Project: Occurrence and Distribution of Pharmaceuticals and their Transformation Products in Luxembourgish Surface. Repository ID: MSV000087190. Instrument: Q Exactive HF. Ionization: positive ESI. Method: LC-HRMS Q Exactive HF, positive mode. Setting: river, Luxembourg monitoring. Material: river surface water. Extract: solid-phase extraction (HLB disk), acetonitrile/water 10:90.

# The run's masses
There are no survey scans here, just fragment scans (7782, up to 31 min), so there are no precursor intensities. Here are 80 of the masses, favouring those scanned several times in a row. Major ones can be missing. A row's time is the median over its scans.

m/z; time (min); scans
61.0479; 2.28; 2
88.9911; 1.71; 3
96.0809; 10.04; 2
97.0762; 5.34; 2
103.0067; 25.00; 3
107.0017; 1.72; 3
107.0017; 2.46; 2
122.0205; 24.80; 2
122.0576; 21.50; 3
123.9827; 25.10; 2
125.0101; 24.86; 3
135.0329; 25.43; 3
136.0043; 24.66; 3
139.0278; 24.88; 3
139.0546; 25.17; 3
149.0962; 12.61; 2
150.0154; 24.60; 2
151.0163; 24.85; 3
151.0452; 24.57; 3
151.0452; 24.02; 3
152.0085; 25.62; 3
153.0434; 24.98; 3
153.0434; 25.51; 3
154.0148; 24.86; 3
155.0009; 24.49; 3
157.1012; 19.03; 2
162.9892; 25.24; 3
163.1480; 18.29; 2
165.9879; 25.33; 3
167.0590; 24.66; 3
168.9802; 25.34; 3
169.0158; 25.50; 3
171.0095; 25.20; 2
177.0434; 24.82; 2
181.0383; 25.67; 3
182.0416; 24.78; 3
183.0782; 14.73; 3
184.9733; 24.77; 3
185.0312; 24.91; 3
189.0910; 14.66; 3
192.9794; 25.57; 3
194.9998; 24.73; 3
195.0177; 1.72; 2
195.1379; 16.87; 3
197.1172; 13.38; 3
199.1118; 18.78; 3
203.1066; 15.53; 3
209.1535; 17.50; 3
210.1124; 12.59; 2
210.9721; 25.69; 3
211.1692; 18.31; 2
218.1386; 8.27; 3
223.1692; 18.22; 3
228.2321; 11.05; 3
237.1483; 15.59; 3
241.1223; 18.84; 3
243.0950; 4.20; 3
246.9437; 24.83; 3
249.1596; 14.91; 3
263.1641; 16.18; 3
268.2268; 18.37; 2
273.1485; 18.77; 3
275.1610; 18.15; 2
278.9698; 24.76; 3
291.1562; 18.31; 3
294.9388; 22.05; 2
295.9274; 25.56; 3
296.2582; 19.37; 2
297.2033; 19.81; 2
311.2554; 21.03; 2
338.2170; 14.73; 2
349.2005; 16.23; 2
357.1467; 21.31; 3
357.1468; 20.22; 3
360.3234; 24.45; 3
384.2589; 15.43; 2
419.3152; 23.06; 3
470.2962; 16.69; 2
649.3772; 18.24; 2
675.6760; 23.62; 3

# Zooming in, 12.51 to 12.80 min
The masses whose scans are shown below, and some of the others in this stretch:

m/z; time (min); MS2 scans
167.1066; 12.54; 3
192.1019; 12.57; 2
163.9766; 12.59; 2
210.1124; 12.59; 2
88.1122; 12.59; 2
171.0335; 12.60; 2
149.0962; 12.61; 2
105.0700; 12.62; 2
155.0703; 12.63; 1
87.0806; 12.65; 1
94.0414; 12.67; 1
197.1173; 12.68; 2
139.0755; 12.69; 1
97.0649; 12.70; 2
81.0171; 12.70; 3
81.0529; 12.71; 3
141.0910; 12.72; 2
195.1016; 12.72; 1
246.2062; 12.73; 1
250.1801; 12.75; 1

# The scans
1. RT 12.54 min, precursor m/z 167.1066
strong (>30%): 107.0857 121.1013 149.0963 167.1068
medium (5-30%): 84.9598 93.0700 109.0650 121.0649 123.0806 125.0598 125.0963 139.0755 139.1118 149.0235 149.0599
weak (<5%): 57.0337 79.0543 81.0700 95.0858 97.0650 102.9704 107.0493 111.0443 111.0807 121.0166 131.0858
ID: The ion is C10H15O2+.
Peak formulas, by exact mass:
- 167.1068: precursor
- 149.0963: C10H13O+ (H2O lost)
- 139.1118: C9H15O+ (CO lost)
- 139.0755: C8H11O2+ (C2H4 lost)
- 131.0858: C10H11+ (2 H2O lost)
- 125.0963: C8H13O+ (C2H2O lost)
- 125.0598: C7H9O2+ (C3H6 lost)
- 123.0806: C8H11O+ (C2H4O lost)
- 121.1013: C9H13+ (CH2O2 lost)
- 121.0649: C8H9O+ (C2H6O lost)
- 111.0807: C7H11O+ (C3H4O lost)
- 111.0443: C6H7O2+ (C4H8 lost)
- 109.0650: C7H9O+ (C3H6O lost)
- 107.0857: C8H11+ (C2H4O2 lost)
- 107.0493: C7H7O+ (C3H8O lost)
- 97.0650: C6H9O+ (C4H6O lost)
- 95.0858: C7H11+ (C3H4O2 lost)
- 93.0700: C7H9+ (C3H6O2 lost)
- 81.0700: C6H9+ (C4H6O2 lost)
- 79.0543: C6H7+ (C4H8O2 lost)
- 57.0337: C3H5O+

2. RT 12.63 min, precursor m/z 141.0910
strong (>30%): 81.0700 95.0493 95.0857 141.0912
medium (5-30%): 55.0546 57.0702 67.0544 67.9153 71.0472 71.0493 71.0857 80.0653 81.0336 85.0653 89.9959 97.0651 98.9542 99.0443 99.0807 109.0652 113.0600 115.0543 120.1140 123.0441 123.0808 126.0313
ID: The ion is C8H13O2+.
Peak formulas, by exact mass:
- 141.0912: precursor
- 123.0808: C8H11O+ (H2O lost)
- 113.0600: C6H9O2+ (C2H4 lost)
- 109.0652: C7H9O+ (CH4O lost)
- 99.0807: C6H11O+ (C2H2O lost)
- 99.0443: C5H7O2+ (C3H6 lost)
- 97.0651: C6H9O+ (C2H4O lost)
- 95.0857: C7H11+ (CH2O2 lost)
- 95.0493: C6H7O+ (C2H6O lost)
- 85.0653: C5H9O+ (C3H4O lost)
- 81.0700: C6H9+ (C2H4O2 lost)
- 81.0336: C5H5O+ (C3H8O lost)
- 71.0857: C5H11+ (C3H2O2 lost)
- 71.0493: C4H7O+ (C4H6O lost)
- 67.0544: C5H7+ (C3H6O2 lost)
- 57.0702: C4H9+ (C4H4O2 lost)
- 55.0546: C4H7+ (C4H6O2 lost)

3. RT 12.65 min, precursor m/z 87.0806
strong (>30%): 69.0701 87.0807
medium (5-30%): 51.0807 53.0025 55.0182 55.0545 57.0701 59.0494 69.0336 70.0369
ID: Likely formula C5H10O ([M+H]+, ion C5H11O+). Class: Organooxygen compounds.
Peak formulas, by exact mass:
- 87.0807: precursor
- 69.0701: C5H9+ (H2O lost)
- 59.0494: C3H7O+ (C2H4 lost)
- 57.0701: C4H9+ (CH2O lost)
- 55.0545: C4H7+ (CH4O lost)
Structure candidates for C5H10O [M+H]+, most likely first:
- 37% Pentanal, CCCCC=O
- 7% Isovaleraldehyde, CC(C)CC=O
- 6% 2-methylbutanal, CCC(C)C=O
- 5% 2-methyl-3-buten-2-ol, C=CC(C)(C)O
- 45% other

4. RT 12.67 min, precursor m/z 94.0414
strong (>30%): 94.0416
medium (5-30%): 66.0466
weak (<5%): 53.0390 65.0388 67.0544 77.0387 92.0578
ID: Losses from the precursor: CO to 66.0466. By mass alone: 77.0387 C6H5+, 65.0388 C5H5+, 53.0390 C4H5+.

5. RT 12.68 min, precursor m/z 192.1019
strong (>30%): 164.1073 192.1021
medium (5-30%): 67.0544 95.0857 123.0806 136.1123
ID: The ion is C11H14NO2+.
Peak formulas, by exact mass:
- 192.1021: precursor
- 164.1073: C10H14NO+ (CO lost)
- 136.1123: C9H14N+ (C2O2 lost)
- 123.0806: C8H11O+ (C3H3NO lost)
- 95.0857: C7H11+ (C4H3NO2 lost)
- 67.0544: C5H7+

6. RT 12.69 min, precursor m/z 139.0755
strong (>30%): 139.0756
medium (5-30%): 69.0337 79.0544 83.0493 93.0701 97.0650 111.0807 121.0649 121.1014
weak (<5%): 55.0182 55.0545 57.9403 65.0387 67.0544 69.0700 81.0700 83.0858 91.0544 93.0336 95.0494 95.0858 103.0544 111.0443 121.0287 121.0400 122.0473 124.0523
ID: The ion is C8H11O2+.
Peak formulas, by exact mass:
- 139.0756: precursor
- 121.0649: C8H9O+ (H2O lost)
- 111.0807: C7H11O+ (CO lost)
- 111.0443: C6H7O2+ (C2H4 lost)
- 103.0544: C8H7+ (2 H2O lost)
- 97.0650: C6H9O+ (C2H2O lost)
- 95.0858: C7H11+ (CO2 lost)
- 95.0494: C6H7O+ (C2H4O lost)
- 93.0701: C7H9+ (CH2O2 lost)
- 93.0336: C6H5O+ (C2H6O lost)
- 91.0544: C7H7+ (CH4O2 lost)
- 83.0858: C6H11+ (C2O2 lost)
- 83.0493: C5H7O+ (C3H4O lost)
- 81.0700: C6H9+ (C2H2O2 lost)
- 79.0544: C6H7+ (C2H4O2 lost)
- 69.0700: C5H9+ (C3H2O2 lost)
- 69.0337: C4H5O+ (C4H6O lost)
- 67.0544: C5H7+ (C3H4O2 lost)
- 65.0387: C5H5+ (C3H6O2 lost)
- 55.0545: C4H7+ (C4H4O2 lost)
- 55.0182: C3H3O+ (C5H8O lost)

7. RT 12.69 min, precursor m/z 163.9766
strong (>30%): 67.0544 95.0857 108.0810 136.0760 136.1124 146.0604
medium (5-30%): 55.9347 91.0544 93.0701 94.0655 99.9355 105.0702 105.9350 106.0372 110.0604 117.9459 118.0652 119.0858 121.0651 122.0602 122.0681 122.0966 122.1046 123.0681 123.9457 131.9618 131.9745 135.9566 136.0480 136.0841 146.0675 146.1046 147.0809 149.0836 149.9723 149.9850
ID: Likely inorganic or metal-containing ion. A better scan would help confirm this.

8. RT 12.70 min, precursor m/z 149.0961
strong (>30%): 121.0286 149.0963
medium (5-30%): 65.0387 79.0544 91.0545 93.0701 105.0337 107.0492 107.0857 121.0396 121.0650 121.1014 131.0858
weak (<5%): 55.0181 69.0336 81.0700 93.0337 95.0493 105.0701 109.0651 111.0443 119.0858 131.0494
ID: The ion is C10H13O+.
Peak formulas, by exact mass:
- 149.0963: precursor
- 131.0858: C10H11+ (H2O lost)
- 121.1014: C9H13+ (CO lost)
- 121.0650: C8H9O+ (C2H4 lost)
- 119.0858: C9H11+ (CH2O lost)
- 109.0651: C7H9O+ (C3H4 lost)
- 107.0857: C8H11+ (C2H2O lost)
- 107.0492: C7H7O+ (C3H6 lost)
- 105.0701: C8H9+ (C2H4O lost)
- 105.0337: C7H5O+ (C3H8 lost)
- 95.0493: C6H7O+ (C4H6 lost)
- 93.0701: C7H9+ (C3H4O lost)
- 93.0337: C6H5O+ (C4H8 lost)
- 91.0545: C7H7+ (C3H6O lost)
- 81.0700: C6H9+ (C4H4O lost)
- 79.0544: C6H7+ (C4H6O lost)
- 69.0336: C4H5O+ (C6H8 lost)
- 65.0387: C5H5+ (C5H8O lost)
- 55.0181: C3H3O+ (C7H10 lost)

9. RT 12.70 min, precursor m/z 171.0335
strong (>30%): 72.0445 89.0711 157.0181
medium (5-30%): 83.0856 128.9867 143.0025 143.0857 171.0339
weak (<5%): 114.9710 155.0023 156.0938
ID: Reads as calcium adduct ion (CaC7H10NNa+).

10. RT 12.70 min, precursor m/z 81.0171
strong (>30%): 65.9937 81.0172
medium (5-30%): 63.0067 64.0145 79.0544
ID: Losses from the precursor: H2O to 63.0067.

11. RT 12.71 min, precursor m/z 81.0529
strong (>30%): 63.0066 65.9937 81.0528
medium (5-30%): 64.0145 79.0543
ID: Tentative composition C5H6N+. The selected precursor is its M+1 isotope peak.

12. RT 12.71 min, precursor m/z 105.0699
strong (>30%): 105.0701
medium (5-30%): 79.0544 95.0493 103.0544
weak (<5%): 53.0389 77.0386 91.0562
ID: The ion is C8H9+.

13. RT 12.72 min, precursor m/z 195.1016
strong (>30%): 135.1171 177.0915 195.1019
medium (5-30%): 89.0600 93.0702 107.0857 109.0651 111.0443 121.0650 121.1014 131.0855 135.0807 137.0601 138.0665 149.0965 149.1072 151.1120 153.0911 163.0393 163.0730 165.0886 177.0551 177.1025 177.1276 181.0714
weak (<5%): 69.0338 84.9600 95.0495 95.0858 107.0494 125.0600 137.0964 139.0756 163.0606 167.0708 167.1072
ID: Likely formula C11H14O3 ([M+H]+, ion C11H15O3+).
Peak formulas, by exact mass:
- 195.1019: precursor
- 177.0915: C11H13O2+ (H2O lost)
- 167.1072: C10H15O2+ (CO lost)
- 167.0708: C9H11O3+ (C2H4 lost)
- 153.0911: C9H13O2+ (C2H2O lost)
- 151.1120: C10H15O+ (CO2 lost)
- 149.0965: C10H13O+ (CH2O2 lost)
- 139.0756: C8H11O2+ (C3H4O lost)
- 137.0964: C9H13O+ (C2H2O2 lost)
- 137.0601: C8H9O2+ (C3H6O lost)
- 135.0807: C9H11O+ (C2H4O2 lost)
- 131.0855: C10H11+ (CH2O2 + H2O lost)
- 125.0600: C7H9O2+ (C4H6O lost)
- 121.1014: C9H13+ (C2H2O3 lost)
- 121.0650: C8H9O+ (C3H6O2 lost)
- 111.0443: C6H7O2+ (C5H8O lost)
- 109.0651: C7H9O+ (C4H6O2 lost)
- 107.0857: C8H11+ (C3H4O3 lost)
- 107.0494: C7H7O+ (C4H8O2 lost)
- 95.0858: C7H11+
- 95.0495: C6H7O+
- 93.0702: C7H9+
- 69.0338: C4H5O+

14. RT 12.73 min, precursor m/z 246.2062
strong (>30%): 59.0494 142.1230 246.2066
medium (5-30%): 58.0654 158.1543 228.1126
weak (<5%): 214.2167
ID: Likely formula C13H27NO3 ([M+H]+, ion C13H28NO3+).
Peak formulas, by exact mass:
- 246.2066: precursor
- 158.1543: C9H20NO+ (C4H8O2 lost)
- 142.1230: C8H16NO+
- 59.0494: C3H7O+
- 58.0654: C3H8N+
Structure candidates for C13H27NO3 [M+H]+, most likely first:
- 50% CC(C)(O)CON1C(C)(C)CC(O)CC1(C)C
- 50% other

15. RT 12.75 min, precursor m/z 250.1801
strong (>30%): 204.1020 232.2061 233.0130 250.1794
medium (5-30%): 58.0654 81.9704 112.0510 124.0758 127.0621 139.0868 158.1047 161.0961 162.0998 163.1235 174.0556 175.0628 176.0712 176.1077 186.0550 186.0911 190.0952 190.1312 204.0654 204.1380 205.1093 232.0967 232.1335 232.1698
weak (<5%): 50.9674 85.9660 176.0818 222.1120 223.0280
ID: Tentative composition C15H24NO2+. A better scan would help confirm this.

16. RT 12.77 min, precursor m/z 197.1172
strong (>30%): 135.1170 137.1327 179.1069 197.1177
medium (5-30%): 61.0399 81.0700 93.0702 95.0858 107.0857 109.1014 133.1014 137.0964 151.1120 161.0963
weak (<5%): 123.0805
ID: Tentative: Loliolide (C11H16O3, [M+H]+), CC1(C)CC(O)CC2(C)OC(=O)C=C12, or a close isomer. Compound class: Benzofurans.
Peak formulas, by exact mass:
- 197.1177: precursor
- 179.1069: C11H15O2+ (H2O lost)
- 161.0963: C11H13O+ (2 H2O lost)
- 151.1120: C10H15O+ (CH2O2 lost)
- 137.0964: C9H13O+ (C2H4O2 lost)
- 135.1170: C10H15+ (CH2O3 lost)
- 133.1014: C10H13+ (CH2O2 + H2O lost)
- 123.0805: C8H11O+ (C3H6O2 lost)
- 109.1014: C8H13+ (C3H4O3 lost)
- 107.0857: C8H11+ (C3H6O3 lost)
- 95.0858: C7H11+
- 93.0702: C7H9+
- 81.0700: C6H9+

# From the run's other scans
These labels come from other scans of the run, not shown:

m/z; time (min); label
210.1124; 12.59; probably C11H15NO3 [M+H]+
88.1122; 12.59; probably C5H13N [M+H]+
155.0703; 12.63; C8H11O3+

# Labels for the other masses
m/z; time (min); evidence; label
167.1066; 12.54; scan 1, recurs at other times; C10H15O2+ (perhaps background, or a peak's tail)
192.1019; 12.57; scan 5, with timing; probably [M+H-H2O]+ of the molecule that gives 210.1124 (C11H15NO3)
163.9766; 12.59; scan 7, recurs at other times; probably an inorganic or metal-containing ion (perhaps background, or a peak's tail)
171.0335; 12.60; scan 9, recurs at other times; probably a calcium adduct ion (perhaps background, or a peak's tail)
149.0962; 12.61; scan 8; C10H13O+
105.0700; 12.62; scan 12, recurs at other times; probably C8H9+ (perhaps background, or a peak's tail)
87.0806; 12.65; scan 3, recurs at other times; probably C5H10O [M+H]+ (perhaps background, or a peak's tail)
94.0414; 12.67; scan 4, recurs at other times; unknown (perhaps background, or a peak's tail)
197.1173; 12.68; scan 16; tentatively Loliolide or an isomer, C11H16O3 [M+H]+
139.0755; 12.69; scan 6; C8H11O2+
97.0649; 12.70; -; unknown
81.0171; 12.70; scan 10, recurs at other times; unknown (perhaps background, or a peak's tail)
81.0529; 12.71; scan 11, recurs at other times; perhaps an isotope peak of C5H6N+ (perhaps background, or a peak's tail)
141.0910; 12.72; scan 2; C8H13O2+
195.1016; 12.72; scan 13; probably C11H14O3 [M+H]+
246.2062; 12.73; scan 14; probably C13H27NO3 [M+H]+
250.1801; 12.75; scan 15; tentatively C15H24NO2+

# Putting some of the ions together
- At 12.59 min, 2 masses probably come from one molecule, C11H15NO3: 210.1124 [M+H]+ and 192.1019 [M+H-H2O]+.